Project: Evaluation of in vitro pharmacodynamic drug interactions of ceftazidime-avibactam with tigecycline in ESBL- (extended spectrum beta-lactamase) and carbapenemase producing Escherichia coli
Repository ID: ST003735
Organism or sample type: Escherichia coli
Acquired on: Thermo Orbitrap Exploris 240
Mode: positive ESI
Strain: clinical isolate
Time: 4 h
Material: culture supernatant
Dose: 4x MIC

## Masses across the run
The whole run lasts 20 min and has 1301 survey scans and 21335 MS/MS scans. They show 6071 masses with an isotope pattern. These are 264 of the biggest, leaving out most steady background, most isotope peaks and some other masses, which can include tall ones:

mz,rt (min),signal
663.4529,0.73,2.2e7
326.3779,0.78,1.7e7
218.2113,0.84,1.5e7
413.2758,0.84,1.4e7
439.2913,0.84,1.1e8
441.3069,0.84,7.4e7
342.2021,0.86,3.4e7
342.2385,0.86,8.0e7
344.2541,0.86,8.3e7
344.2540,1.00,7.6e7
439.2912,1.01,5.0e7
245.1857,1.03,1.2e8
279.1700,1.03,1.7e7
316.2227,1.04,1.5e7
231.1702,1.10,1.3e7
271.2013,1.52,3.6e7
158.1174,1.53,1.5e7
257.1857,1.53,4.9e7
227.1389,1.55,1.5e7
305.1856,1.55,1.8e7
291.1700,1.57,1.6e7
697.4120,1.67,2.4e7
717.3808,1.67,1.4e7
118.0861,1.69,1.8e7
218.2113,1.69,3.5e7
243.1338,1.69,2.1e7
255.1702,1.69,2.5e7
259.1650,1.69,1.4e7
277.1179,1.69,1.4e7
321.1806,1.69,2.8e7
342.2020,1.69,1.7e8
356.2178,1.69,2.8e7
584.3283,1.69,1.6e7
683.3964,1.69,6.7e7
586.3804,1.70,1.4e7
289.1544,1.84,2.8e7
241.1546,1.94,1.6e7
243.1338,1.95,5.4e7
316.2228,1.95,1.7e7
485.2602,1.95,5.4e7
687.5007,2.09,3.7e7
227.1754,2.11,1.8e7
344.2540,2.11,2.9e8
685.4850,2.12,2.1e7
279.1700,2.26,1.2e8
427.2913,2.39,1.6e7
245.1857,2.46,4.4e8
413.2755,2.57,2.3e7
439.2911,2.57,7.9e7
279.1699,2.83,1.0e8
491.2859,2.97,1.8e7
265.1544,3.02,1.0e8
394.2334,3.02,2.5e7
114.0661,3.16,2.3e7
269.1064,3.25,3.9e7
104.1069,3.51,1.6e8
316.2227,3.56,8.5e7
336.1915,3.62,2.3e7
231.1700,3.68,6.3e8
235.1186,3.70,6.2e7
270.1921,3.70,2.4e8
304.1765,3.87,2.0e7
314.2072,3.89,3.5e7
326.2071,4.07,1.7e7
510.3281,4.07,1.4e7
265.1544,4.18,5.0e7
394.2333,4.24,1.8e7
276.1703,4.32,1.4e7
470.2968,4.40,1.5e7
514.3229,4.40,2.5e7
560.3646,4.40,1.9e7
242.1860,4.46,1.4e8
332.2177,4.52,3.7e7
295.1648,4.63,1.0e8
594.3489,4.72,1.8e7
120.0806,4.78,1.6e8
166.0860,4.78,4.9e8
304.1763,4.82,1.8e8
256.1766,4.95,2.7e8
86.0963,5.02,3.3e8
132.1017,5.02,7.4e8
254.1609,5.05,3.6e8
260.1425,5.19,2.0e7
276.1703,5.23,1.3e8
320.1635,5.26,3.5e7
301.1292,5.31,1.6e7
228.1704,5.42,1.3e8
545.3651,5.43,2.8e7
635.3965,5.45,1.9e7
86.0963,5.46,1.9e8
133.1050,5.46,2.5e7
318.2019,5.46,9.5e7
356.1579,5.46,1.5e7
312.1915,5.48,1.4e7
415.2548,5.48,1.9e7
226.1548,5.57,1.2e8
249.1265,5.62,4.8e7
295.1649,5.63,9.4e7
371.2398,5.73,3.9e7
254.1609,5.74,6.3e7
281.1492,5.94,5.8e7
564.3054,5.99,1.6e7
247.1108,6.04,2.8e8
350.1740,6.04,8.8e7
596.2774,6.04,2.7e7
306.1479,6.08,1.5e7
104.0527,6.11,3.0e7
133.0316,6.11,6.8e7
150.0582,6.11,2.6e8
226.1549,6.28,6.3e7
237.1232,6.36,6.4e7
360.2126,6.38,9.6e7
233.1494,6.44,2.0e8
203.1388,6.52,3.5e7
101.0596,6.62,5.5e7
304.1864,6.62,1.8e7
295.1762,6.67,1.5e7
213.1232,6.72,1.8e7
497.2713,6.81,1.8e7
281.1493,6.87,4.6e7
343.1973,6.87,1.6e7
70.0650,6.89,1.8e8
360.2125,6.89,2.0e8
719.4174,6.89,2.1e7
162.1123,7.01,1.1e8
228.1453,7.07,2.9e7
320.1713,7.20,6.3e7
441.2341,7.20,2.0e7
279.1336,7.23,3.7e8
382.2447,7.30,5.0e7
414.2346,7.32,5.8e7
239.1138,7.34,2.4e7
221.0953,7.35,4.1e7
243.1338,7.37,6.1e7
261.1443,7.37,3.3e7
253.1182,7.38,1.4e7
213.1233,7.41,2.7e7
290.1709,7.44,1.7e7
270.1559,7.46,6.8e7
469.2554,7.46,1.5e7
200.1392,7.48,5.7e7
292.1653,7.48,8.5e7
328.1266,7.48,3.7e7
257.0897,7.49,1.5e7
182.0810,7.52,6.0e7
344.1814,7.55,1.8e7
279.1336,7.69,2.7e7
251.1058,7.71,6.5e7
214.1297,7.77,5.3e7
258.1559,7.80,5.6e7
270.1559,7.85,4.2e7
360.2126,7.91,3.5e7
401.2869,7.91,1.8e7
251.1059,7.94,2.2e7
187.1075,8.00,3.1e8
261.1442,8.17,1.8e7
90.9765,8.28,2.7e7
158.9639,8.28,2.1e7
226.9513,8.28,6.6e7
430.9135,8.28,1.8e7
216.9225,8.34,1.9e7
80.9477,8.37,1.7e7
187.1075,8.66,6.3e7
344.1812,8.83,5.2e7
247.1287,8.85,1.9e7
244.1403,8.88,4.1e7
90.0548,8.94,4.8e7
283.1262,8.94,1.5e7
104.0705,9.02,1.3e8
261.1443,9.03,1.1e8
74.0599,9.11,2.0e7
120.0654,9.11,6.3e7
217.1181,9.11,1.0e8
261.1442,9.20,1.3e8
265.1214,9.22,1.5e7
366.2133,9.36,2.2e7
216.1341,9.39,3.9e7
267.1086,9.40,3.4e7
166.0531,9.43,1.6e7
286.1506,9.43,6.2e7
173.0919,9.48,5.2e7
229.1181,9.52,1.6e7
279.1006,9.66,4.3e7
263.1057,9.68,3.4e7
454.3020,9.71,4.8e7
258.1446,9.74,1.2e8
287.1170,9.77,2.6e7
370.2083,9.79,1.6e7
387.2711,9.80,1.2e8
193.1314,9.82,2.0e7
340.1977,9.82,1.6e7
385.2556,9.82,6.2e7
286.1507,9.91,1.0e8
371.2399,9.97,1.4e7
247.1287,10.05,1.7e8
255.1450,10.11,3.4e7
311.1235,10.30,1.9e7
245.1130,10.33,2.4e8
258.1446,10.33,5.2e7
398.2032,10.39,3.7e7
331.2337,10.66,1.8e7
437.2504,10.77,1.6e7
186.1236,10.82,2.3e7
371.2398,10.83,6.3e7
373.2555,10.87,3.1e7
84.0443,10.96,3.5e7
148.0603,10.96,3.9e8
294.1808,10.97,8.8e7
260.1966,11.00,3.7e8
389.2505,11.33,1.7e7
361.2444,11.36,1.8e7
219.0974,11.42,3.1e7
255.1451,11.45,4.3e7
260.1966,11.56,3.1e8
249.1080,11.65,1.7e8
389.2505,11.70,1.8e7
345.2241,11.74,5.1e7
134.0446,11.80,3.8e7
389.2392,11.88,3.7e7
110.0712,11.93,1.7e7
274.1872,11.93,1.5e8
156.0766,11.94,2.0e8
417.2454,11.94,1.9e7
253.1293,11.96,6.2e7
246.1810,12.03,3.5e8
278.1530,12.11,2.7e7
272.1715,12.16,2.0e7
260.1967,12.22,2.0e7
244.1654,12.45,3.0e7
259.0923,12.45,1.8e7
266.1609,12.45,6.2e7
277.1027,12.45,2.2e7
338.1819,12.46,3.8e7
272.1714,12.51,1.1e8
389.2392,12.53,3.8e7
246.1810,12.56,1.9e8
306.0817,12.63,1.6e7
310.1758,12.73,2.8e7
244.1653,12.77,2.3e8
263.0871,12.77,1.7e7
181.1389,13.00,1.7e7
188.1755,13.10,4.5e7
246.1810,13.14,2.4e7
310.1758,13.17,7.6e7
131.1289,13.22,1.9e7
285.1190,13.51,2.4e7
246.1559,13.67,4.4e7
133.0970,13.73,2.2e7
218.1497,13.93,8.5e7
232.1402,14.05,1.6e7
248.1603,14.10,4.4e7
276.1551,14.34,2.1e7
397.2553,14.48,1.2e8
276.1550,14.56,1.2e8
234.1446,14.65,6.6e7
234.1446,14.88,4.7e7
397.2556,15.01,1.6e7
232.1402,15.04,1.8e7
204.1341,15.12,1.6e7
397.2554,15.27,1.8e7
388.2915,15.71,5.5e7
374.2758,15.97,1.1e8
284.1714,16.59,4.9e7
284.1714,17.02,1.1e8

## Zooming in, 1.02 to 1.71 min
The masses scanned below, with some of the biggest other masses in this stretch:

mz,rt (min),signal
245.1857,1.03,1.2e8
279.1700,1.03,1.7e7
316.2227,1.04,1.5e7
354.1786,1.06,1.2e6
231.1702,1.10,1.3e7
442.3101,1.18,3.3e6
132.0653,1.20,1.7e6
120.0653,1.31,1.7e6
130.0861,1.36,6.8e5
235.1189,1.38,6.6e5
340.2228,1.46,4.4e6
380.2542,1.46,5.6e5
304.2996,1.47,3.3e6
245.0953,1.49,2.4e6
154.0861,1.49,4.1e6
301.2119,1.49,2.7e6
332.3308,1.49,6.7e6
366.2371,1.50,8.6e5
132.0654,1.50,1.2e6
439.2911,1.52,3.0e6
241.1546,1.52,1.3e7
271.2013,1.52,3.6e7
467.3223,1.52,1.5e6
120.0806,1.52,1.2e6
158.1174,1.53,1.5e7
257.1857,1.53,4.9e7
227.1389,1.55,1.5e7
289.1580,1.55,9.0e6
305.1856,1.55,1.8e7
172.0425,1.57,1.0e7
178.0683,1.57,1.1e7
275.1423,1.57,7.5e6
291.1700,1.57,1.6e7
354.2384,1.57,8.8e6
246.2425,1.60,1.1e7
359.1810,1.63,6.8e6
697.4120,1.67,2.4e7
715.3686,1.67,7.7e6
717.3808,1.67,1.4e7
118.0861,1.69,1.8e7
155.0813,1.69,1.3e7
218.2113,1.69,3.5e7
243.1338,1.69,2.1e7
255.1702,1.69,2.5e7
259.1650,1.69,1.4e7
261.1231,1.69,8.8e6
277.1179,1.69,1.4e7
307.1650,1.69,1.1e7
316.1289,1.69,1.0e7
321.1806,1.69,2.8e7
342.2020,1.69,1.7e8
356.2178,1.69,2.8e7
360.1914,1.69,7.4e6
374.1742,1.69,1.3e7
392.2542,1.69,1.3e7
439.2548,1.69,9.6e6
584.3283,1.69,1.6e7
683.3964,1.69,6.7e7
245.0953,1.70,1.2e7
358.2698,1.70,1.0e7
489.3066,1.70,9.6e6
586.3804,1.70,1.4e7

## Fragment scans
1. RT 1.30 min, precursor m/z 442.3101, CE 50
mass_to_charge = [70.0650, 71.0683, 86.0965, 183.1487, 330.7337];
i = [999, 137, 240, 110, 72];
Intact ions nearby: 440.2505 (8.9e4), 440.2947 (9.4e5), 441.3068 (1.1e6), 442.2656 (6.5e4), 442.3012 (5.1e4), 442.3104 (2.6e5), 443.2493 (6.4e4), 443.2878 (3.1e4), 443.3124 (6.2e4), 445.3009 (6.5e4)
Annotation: Formula candidates: C31H40NO+, score 0.60. Top candidate: [M+H]+ of C31H39NO. If C31H40NO+: fragments: 86.0965 C5H12N+, 70.0650 C4H8N+. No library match.

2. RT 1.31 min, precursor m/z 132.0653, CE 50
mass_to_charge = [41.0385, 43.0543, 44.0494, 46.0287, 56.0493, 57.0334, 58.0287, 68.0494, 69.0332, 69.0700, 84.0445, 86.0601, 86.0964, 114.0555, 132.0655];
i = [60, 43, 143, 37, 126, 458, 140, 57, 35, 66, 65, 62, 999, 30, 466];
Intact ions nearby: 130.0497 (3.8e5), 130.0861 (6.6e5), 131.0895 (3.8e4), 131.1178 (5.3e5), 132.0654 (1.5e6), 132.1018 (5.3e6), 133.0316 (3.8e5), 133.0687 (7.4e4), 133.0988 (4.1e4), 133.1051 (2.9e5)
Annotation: Ion formula C5H10NO3+; adduct and structure open. The spectrum may be mixed.

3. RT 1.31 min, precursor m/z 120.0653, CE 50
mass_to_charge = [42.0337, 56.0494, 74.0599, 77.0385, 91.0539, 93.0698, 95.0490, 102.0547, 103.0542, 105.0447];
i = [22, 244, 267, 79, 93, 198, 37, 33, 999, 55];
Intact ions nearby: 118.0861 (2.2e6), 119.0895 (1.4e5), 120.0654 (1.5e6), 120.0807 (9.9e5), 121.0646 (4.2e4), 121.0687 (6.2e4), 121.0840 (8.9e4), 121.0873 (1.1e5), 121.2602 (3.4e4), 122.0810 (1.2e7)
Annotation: Ion formula C4H10NO3+; adduct and structure open.

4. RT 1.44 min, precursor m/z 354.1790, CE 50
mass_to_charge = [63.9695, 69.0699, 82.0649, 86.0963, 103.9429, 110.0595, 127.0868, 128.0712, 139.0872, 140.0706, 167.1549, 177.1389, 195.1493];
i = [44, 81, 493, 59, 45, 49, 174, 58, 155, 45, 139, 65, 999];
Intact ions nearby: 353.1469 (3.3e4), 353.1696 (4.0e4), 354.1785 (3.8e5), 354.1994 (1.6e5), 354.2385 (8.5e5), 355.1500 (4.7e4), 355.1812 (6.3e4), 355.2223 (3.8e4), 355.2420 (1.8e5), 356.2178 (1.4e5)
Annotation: C15H29KN3O4+; most likely C15H29N3O4 as [M+K]+. No structure assigned. Another ion of the same compound would help confirm this. Estimated probability 0.90.
Annotated peaks: 69.0699 = C5H9+ | 82.0649 = C5H8N+ | 86.0963 = C5H12N+ | 110.0595 = C6H8NO+ | 127.0868 = C6H11N2O+ | 128.0712 = C6H10NO2+ | 139.0872 = C7H11N2O+ | 140.0706 = C7H10NO2+ | 167.1549 = C10H19N2+ loss of C5H10KNO4 | 177.1389 = C11H17N2+ | 195.1493 = C11H19N2O+ loss of C4H10KNO3

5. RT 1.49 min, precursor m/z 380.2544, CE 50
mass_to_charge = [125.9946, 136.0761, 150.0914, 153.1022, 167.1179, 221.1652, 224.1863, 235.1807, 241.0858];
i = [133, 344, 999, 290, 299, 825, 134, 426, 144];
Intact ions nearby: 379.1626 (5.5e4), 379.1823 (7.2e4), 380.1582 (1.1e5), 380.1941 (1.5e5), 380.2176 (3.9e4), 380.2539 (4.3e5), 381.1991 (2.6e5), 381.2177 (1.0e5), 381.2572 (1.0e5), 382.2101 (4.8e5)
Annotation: Best ion formula, uncertain: C20H34N3O4+. Estimated probability 0.68.
Annotated peaks: 136.0761 = C8H10NO+ | 150.0914 = C9H12NO+ | 153.1022 = C8H13N2O+ | 167.1179 = C9H15N2O+ | 221.1652 = C13H21N2O+ loss of C7H13NO3 | 235.1807 = C14H23N2O+ loss of C6H11NO3

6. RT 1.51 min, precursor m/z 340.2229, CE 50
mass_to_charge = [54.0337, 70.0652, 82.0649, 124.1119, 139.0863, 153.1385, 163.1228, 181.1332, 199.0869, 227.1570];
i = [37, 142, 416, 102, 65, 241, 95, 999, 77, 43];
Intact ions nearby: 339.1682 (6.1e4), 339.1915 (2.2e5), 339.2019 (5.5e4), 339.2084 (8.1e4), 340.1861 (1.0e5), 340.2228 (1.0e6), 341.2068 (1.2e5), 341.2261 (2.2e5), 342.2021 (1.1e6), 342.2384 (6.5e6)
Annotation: Best ion formula, uncertain: C17H30N3O4+. Estimated probability 0.73. Likely class: Carboxylic acids and derivatives.
Annotated peaks: 70.0652 = C4H8N+ | 82.0649 = C5H8N+ | 124.1119 = C8H14N+ | 139.0863 = C7H11N2O+ | 153.1385 = C9H17N2+ loss of C8H13NO4 | 163.1228 = C10H15N2+ loss of C7H15NO4 | 181.1332 = C10H17N2O+ loss of C7H13NO3

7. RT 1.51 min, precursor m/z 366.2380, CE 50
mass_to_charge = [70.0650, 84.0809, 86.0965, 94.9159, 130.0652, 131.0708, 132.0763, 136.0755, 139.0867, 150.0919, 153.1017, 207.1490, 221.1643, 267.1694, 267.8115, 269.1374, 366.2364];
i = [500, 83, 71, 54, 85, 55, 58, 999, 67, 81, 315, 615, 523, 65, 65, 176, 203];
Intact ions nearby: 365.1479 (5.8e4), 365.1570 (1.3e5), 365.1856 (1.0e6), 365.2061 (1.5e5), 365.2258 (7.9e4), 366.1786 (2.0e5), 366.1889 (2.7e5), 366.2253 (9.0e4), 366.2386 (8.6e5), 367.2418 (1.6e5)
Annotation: Ion formula C19H32N3O4+; adduct and structure open. Another ion of the same compound would help confirm this. Estimated probability 0.91.
Annotated peaks: 70.0650 = C4H8N+ | 84.0809 = C5H10N+ | 86.0965 = C5H12N+ | 130.0652 = C9H8N+ | 131.0708 = C6H11O3+ | 132.0763 = C4H10N3O2+ | 136.0755 = C8H10NO+ | 139.0867 = C7H11N2O+ | 150.0919 = C9H12NO+ | 153.1017 = C8H13N2O+ | 207.1490 = C12H19N2O+ loss of C7H13NO3 | 221.1643 = C13H21N2O+ loss of C6H11NO3 | 267.1694 = C14H23N2O3+ loss of C5H9NO | 269.1374 = C12H19N3O4+• | 366.2364 = C19H32N3O4+ (precursor)

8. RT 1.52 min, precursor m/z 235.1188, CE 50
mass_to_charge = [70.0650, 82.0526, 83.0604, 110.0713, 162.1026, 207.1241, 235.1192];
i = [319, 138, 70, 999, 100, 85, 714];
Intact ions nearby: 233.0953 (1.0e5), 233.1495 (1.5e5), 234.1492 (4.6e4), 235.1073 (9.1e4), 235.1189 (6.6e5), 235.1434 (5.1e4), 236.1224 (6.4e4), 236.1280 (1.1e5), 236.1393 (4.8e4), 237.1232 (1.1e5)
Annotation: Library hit: Cyclo(his-pro); C11H14N4O2; [M+H]+; O=C1NC(Cc2cnc[nH]2)C(=O)N2CCCC12.
Annotated peaks: 70.0650 = C4H8N+ loss of C7H7N3O2 | 83.0604 = C4H7N2+ loss of C7H8N2O2 | 110.0713 = C5H8N3+ loss of C6H7NO2 | 162.1026 = C9H12N3+ loss of C2H3NO2 | 207.1241 = C10H15N4O+ loss of CO | 235.1192 = C11H15N4O2+ (precursor)

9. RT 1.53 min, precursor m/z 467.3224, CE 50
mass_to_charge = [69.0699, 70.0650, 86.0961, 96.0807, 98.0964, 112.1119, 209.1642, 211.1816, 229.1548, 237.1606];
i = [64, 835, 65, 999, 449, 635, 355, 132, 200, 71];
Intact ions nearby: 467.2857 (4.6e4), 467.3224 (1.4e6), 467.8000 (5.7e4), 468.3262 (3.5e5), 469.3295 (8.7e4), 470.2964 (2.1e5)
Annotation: C24H43N4O5+ fits the precursor's mass; [M+H]+ of C24H42N4O5. Structure not assigned.
Annotated peaks: 69.0699 = C5H9+ | 70.0650 = C4H8N+ | 86.0961 = C5H12N+ | 96.0807 = C6H10N+ | 98.0964 = C6H12N+ | 112.1119 = C7H14N+ | 209.1642 = C12H21N2O+ | 229.1548 = C11H21N2O3+ | 237.1606 = C13H21N2O2+

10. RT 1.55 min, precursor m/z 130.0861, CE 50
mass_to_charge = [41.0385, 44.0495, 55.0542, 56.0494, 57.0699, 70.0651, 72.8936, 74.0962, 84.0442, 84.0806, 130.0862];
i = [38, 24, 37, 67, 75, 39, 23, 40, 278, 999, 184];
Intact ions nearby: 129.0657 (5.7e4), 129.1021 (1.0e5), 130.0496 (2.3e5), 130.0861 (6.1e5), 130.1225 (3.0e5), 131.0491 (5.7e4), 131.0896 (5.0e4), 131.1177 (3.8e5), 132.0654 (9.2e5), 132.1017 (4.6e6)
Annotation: Neutral formula C6H11NO2 ([M+H]+); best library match Pipecolic acid, SMILES O=C(O)C1CCCCN1. Belongs to Organic acids and derivatives > Carboxylic acids and derivatives.
Annotated peaks: 56.0494 = C3H6N+ loss of C3H6O2 | 57.0699 = C4H9+ loss of C2H3NO2 | 74.0962 = C4H12N+ loss of C2O2 | 84.0442 = C4H6NO+ loss of C2H6O | 84.0806 = C5H10N+ tetrahydropyridinium (piperidine type) | 130.0862 = C6H12NO2+ (precursor)

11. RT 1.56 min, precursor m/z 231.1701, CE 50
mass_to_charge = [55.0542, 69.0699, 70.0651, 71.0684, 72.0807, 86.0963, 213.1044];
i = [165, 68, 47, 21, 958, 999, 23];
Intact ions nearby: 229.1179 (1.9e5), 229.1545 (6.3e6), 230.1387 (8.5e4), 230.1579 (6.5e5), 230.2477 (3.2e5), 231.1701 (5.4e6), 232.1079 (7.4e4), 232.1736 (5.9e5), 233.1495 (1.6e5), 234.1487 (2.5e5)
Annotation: C11H22N2O3, [M+H]+: ValylIsoleucine or an isomer (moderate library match). CCC(C)C(NC(=O)C(N)C(C)C)C(=O)O The spectrum does not separate it from Leucylvaline (CC(C)CC(N)C(=O)NC(C(=O)O)C(C)C).
Annotated peaks: 55.0542 = C4H7+ loss of C7H16N2O3 | 70.0651 = C4H8N+ loss of C7H15NO3 | 72.0807 = C4H10N+ loss of C7H13NO3 | 86.0963 = C5H12N+ loss of C6H11NO3

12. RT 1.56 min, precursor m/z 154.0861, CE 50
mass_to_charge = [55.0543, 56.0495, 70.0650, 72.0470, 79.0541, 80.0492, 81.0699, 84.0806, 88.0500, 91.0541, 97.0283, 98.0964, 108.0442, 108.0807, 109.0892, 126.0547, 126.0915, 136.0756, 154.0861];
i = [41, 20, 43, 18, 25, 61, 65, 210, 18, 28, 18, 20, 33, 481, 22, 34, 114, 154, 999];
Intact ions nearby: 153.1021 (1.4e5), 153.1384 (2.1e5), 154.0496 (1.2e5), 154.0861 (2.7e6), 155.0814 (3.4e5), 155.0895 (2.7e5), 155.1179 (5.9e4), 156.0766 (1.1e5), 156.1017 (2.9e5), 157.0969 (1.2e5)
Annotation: Ion formula C8H12NO2+; adduct and structure open. Estimated probability 1.00.
Ranked candidates for C8H11NO2 [M+H]+: 3-pyrrolidin-1-yl-2H-furan-5-one, O=C1C=C(N2CCCC2)CO1: 12% | not listed: 88%
Annotated peaks: 55.0543 = C4H7+ loss of C4H5NO2 | 56.0495 = C3H6N+ loss of C5H6O2 | 70.0650 = C4H8N+ loss of C4H4O2 | 79.0541 = C6H7+ loss of C2H5NO2 | 80.0492 = C5H6N+ loss of C3H6O2 | 81.0699 = C6H9+ loss of C2H3NO2 | 84.0806 = C5H10N+ loss of C3H2O2 | 91.0541 = C7H7+ loss of CH5NO2 | 98.0964 = C6H12N+ loss of C2O2 | 108.0442 = C6H6NO+ loss of C2H6O | 108.0807 = C7H10N+ loss of CH2O2 | 126.0547 = C6H8NO2+ loss of C2H4 | 126.0915 = C7H12NO+ loss of CO | 136.0756 = C8H10NO+ loss of H2O | 154.0861 = C8H12NO2+ (precursor)

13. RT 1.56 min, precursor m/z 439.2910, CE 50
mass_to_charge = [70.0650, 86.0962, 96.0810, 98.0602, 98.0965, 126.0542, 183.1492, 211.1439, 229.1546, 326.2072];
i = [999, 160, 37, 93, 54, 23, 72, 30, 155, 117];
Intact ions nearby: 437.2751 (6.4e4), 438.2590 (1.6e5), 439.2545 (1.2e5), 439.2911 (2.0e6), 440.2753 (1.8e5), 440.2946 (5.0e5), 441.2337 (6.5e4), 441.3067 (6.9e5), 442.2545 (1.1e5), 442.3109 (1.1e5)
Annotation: C22H39N4O5+; most likely C22H38N4O5 as [M+H]+. No structure assigned. Estimated probability 0.99. Likely class: Polypeptides.
Ranked candidates for C22H38N4O5 [M+H]+: CC(C)CC(N)C(=O)N1CCCC1C(=O)N1CCCC1C(=O)NC(CC(C)C)C(=O)O: 4% | CCC(C)C(NC(=O)C1CCCN1C(=O)C1CCCN1C(=O)C(N)CC(C)C)C(=O)O (in silico): 4% | CCC(C)C(N)C(=O)N1CCCC1C(=O)N1CCCC1C(=O)NC(C(=O)O)C(C)CC (in silico): 3% | CCC(C)C(N)C(=O)N1CCCC1C(=O)N1CCCC1C(=O)NC(CC(C)C)C(=O)O (in silico): 3% | not listed: 86%
Annotated peaks: 70.0650 = C4H8N+ | 86.0962 = C5H12N+ | 98.0602 = C5H8NO+ | 98.0965 = C6H12N+ | 183.1492 = C10H19N2O+ | 229.1546 = C11H21N2O3+ | 326.2072 = C16H28N3O4+ loss of C6H11NO

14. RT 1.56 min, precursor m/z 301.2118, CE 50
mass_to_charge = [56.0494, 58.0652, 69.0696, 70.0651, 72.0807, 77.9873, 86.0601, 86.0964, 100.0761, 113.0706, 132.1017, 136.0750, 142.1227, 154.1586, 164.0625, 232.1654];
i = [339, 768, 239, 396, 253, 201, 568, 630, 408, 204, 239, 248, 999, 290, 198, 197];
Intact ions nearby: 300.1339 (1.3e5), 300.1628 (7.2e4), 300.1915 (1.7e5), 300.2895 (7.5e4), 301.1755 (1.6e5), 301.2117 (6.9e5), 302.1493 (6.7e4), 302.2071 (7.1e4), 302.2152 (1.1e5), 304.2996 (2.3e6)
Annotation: C15H29N2O4+; most likely C15H28N2O4 as [M+H]+. No structure assigned. Estimated probability 0.92. Likely class: Carboxylic acids and derivatives.
Annotated peaks: 56.0494 = C3H6N+ | 58.0652 = C3H8N+ | 69.0696 = C5H9+ | 70.0651 = C4H8N+ | 72.0807 = C4H10N+ | 86.0601 = C4H8NO+ | 86.0964 = C5H12N+ | 100.0761 = C5H10NO+ | 113.0706 = C5H9N2O+ loss of C10H20O3 | 132.1017 = C6H14NO2+ loss of C9H15NO2 | 136.0750 = C8H10NO+ | 142.1227 = C8H16NO+ loss of C7H13NO3 | 154.1586 = C10H20N+ loss of C5H9NO4

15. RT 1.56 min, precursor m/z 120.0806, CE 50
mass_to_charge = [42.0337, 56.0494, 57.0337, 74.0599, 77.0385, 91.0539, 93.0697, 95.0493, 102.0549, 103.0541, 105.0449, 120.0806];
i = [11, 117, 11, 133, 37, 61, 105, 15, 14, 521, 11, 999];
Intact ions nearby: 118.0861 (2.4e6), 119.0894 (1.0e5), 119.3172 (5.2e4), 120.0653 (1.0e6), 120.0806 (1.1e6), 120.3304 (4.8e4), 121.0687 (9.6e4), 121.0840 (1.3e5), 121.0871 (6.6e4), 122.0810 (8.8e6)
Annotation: Ion formula C8H10N+; adduct and structure open. Possibly formed in the source. Estimated probability 1.00.
Annotated peaks: 56.0494 = C3H6N+ loss of C5H4 | 77.0385 = C6H5+ loss of C2H5N | 91.0539 = C7H7+ loss of CH3N | 93.0697 = C7H9+ loss of HCN | 103.0541 = C8H7+ loss of NH3 | 120.0806 = C8H10N+ (precursor)

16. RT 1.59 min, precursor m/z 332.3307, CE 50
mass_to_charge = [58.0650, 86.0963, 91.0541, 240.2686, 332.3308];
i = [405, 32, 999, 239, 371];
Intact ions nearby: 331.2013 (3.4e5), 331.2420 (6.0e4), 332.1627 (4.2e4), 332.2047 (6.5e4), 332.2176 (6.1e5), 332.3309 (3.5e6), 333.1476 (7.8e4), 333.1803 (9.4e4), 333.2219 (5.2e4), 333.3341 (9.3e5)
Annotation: [M]+ of C23H42N: Benzyl-dimethyl-tetradecylammonium, CCCCCCCCCCCCCC[N+](C)(C)Cc1ccccc1, or an isomer much like it. Estimated probability 0.96. Likely class: Benzene and substituted derivatives.
Annotated peaks: 58.0650 = C3H8N+ | 91.0541 = C7H7+ | 240.2686 = C16H34N+ loss of C7H8 | 332.3308 = C23H42N+ (precursor)

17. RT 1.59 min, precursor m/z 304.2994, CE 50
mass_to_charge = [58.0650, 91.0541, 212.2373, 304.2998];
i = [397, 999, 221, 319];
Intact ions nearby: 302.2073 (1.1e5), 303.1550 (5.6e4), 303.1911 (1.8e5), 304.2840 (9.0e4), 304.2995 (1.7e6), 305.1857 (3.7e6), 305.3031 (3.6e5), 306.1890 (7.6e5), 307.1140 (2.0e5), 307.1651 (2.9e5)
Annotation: Ion formula C21H38N+; adduct and structure open. Estimated probability 1.00.
Annotated peaks: 58.0650 = C3H8N+ | 91.0541 = C7H7+ | 212.2373 = C14H30N+ loss of C7H8 | 304.2998 = C21H38N+ (precursor)

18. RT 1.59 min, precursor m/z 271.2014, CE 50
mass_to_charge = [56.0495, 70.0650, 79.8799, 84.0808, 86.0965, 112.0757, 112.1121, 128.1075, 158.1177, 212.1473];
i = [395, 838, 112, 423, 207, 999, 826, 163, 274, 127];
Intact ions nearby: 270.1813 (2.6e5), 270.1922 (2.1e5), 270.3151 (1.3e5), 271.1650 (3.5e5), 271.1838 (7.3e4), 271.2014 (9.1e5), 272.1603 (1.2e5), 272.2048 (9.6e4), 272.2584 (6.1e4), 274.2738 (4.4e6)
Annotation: C14H27N2O3+; most likely C14H26N2O3 as [M+H]+. No structure assigned. Estimated probability 0.82.
Annotated peaks: 56.0495 = C3H6N+ | 70.0650 = C4H8N+ | 84.0808 = C5H10N+ loss of C9H17NO3 | 86.0965 = C5H12N+ loss of C9H15NO3 | 112.0757 = C6H10NO+ loss of C8H17NO2 | 112.1121 = C7H14N+ loss of C7H13NO3 | 128.1075 = C7H14NO+ loss of C7H13NO2 | 158.1177 = C8H16NO2+ loss of C6H11NO

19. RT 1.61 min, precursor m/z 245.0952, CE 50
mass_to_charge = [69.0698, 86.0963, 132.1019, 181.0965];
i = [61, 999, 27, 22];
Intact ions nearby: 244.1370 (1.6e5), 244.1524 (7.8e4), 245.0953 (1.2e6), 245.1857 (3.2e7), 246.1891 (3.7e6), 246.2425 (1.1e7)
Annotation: C10H17N2O3S+; most likely C10H16N2O3S as [M+H]+. No structure assigned. Estimated probability 0.76. The spectrum may be mixed.
Ranked candidates for C10H16N2O3S [M+H]+: Cyclo(L-Pro-OMet), C[S+]([O-])CCC1NC(=O)C2CCCN2C1=O: 15% | not listed: 85%
Annotated peaks: 69.0698 = C5H9+ loss of C5H8N2O3S | 86.0963 = C5H12N+ loss of C5H5NO3S

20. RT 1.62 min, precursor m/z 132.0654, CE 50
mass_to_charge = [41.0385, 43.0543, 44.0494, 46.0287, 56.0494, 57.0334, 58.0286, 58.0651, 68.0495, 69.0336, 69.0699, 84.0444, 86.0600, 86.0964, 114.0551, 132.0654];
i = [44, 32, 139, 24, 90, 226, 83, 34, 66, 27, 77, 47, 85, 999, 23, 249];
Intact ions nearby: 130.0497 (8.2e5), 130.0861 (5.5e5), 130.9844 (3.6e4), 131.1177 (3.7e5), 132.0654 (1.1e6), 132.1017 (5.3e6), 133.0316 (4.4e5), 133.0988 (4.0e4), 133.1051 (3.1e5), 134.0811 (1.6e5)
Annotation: Ion formula C5H10NO3+; adduct and structure open. Some main peaks are unassigned, so the spectrum may be mixed. The spectrum may be mixed.

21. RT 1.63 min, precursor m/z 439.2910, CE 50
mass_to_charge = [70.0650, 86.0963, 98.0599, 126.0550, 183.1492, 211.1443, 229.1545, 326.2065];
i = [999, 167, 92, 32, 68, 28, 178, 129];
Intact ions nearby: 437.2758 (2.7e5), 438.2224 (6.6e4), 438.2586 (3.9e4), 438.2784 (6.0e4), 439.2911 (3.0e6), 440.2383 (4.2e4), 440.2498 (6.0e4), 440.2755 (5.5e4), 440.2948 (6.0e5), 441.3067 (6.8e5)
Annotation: C22H39N4O5+; most likely C22H38N4O5 as [M+H]+. No structure assigned. Estimated probability 0.99.
Ranked candidates for C22H38N4O5 [M+H]+: CC(C)CC(N)C(=O)N1CCCC1C(=O)N1CCCC1C(=O)NC(CC(C)C)C(=O)O: 4% | CCC(C)C(NC(=O)C1CCCN1C(=O)C1CCCN1C(=O)C(N)CC(C)C)C(=O)O (in silico): 4% | CCC(C)C(N)C(=O)N1CCCC1C(=O)N1CCCC1C(=O)NC(C(=O)O)C(C)CC (in silico): 3% | CCC(C)C(N)C(=O)N1CCCC1C(=O)N1CCCC1C(=O)NC(CC(C)C)C(=O)O (in silico): 3% | not listed: 86%
Annotated peaks: 70.0650 = C4H8N+ | 86.0963 = C5H12N+ | 98.0599 = C5H8NO+ | 183.1492 = C10H19N2O+ | 229.1545 = C11H21N2O3+ | 326.2065 = C16H28N3O4+ loss of C6H11NO

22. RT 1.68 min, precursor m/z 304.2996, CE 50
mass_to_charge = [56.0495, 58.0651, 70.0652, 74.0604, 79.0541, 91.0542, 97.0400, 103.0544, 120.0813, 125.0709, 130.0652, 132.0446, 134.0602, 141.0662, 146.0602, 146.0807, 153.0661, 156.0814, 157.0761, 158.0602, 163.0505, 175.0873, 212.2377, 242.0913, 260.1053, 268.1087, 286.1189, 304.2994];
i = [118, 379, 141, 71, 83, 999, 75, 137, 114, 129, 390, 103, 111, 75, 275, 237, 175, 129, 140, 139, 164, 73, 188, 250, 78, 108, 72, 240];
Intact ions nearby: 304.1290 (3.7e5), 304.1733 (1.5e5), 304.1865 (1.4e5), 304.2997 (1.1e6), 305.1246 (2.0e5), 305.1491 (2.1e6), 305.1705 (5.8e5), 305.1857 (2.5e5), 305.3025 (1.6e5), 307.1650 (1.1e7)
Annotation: Likely Benzododecinium, CCCCCCCCCCCC[N+](C)(C)Cc1ccccc1 or a close isomer (C21H38N, [M]+).

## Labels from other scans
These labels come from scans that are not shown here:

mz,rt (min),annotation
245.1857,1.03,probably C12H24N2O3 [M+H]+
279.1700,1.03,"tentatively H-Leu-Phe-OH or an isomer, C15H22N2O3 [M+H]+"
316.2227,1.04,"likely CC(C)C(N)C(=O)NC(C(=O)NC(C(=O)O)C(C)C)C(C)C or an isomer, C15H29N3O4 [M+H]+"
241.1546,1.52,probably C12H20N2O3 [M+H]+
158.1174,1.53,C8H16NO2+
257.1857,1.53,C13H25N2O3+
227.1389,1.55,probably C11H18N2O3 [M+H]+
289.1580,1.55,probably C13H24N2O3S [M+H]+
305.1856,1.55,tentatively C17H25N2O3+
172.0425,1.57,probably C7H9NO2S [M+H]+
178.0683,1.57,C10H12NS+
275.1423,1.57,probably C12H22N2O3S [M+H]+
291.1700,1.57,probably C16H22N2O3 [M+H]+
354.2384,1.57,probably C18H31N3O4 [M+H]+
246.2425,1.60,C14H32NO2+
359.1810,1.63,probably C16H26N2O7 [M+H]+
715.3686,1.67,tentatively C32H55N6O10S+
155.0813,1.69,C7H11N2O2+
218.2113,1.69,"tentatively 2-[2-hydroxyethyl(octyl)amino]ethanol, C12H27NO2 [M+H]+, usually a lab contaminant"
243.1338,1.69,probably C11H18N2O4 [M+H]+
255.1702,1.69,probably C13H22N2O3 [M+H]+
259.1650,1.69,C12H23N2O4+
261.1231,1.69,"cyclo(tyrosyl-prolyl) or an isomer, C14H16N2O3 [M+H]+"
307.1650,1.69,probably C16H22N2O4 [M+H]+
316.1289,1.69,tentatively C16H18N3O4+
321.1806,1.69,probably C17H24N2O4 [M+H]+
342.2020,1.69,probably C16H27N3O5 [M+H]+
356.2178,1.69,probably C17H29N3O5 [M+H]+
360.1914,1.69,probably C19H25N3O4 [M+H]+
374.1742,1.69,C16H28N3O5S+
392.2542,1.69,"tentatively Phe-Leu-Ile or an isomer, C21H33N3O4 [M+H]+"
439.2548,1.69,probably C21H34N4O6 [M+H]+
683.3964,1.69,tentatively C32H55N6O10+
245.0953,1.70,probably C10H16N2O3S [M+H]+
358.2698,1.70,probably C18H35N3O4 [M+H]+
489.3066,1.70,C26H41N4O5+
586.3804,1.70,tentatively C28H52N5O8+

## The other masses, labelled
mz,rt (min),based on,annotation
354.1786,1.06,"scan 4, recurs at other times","probably C15H29N3O4 [M+K]+ (perhaps background, or a peak's tail)"
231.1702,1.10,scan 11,"tentatively ValylIsoleucine or an isomer, C11H22N2O3 [M+H]+"
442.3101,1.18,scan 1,unassigned
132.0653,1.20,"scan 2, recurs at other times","probably C5H10NO3+ (the spectrum may be mixed) (perhaps background, or a peak's tail)"
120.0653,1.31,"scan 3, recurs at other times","probably C4H10NO3+ (perhaps background, or a peak's tail)"
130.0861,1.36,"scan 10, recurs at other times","putatively Pipecolic acid, C6H11NO2 [M+H]+ (perhaps background, or a peak's tail)"
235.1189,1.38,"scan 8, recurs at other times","putatively Cyclo(his-pro), C11H14N4O2 [M+H]+ (perhaps background, or a peak's tail)"
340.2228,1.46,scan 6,tentatively C17H30N3O4+
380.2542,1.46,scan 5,tentatively C20H34N3O4+
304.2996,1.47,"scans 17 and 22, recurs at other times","likely Benzododecinium or an isomer, C21H38N [M]+, usually a lab contaminant (perhaps background, or a peak's tail)"
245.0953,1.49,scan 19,probably C10H16N2O3S [M+H]+ (the spectrum may be mixed)
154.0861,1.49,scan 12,C8H12NO2+
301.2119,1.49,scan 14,probably C15H28N2O4 [M+H]+
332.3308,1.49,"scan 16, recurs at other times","Benzyl-dimethyl-tetradecylammonium or an isomer, C23H42N [M]+, usually a lab contaminant (perhaps background, or a peak's tail)"
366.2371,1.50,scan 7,probably C19H32N3O4+
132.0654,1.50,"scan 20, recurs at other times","probably C5H10NO3+ (the spectrum may be mixed) (perhaps background, or a peak's tail)"
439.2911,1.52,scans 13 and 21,probably C22H38N4O5 [M+H]+
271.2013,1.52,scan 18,probably C14H26N2O3 [M+H]+
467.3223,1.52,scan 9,probably C24H42N4O5 [M+H]+
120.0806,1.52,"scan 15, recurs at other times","C8H10N+ (perhaps background, or a peak's tail)"
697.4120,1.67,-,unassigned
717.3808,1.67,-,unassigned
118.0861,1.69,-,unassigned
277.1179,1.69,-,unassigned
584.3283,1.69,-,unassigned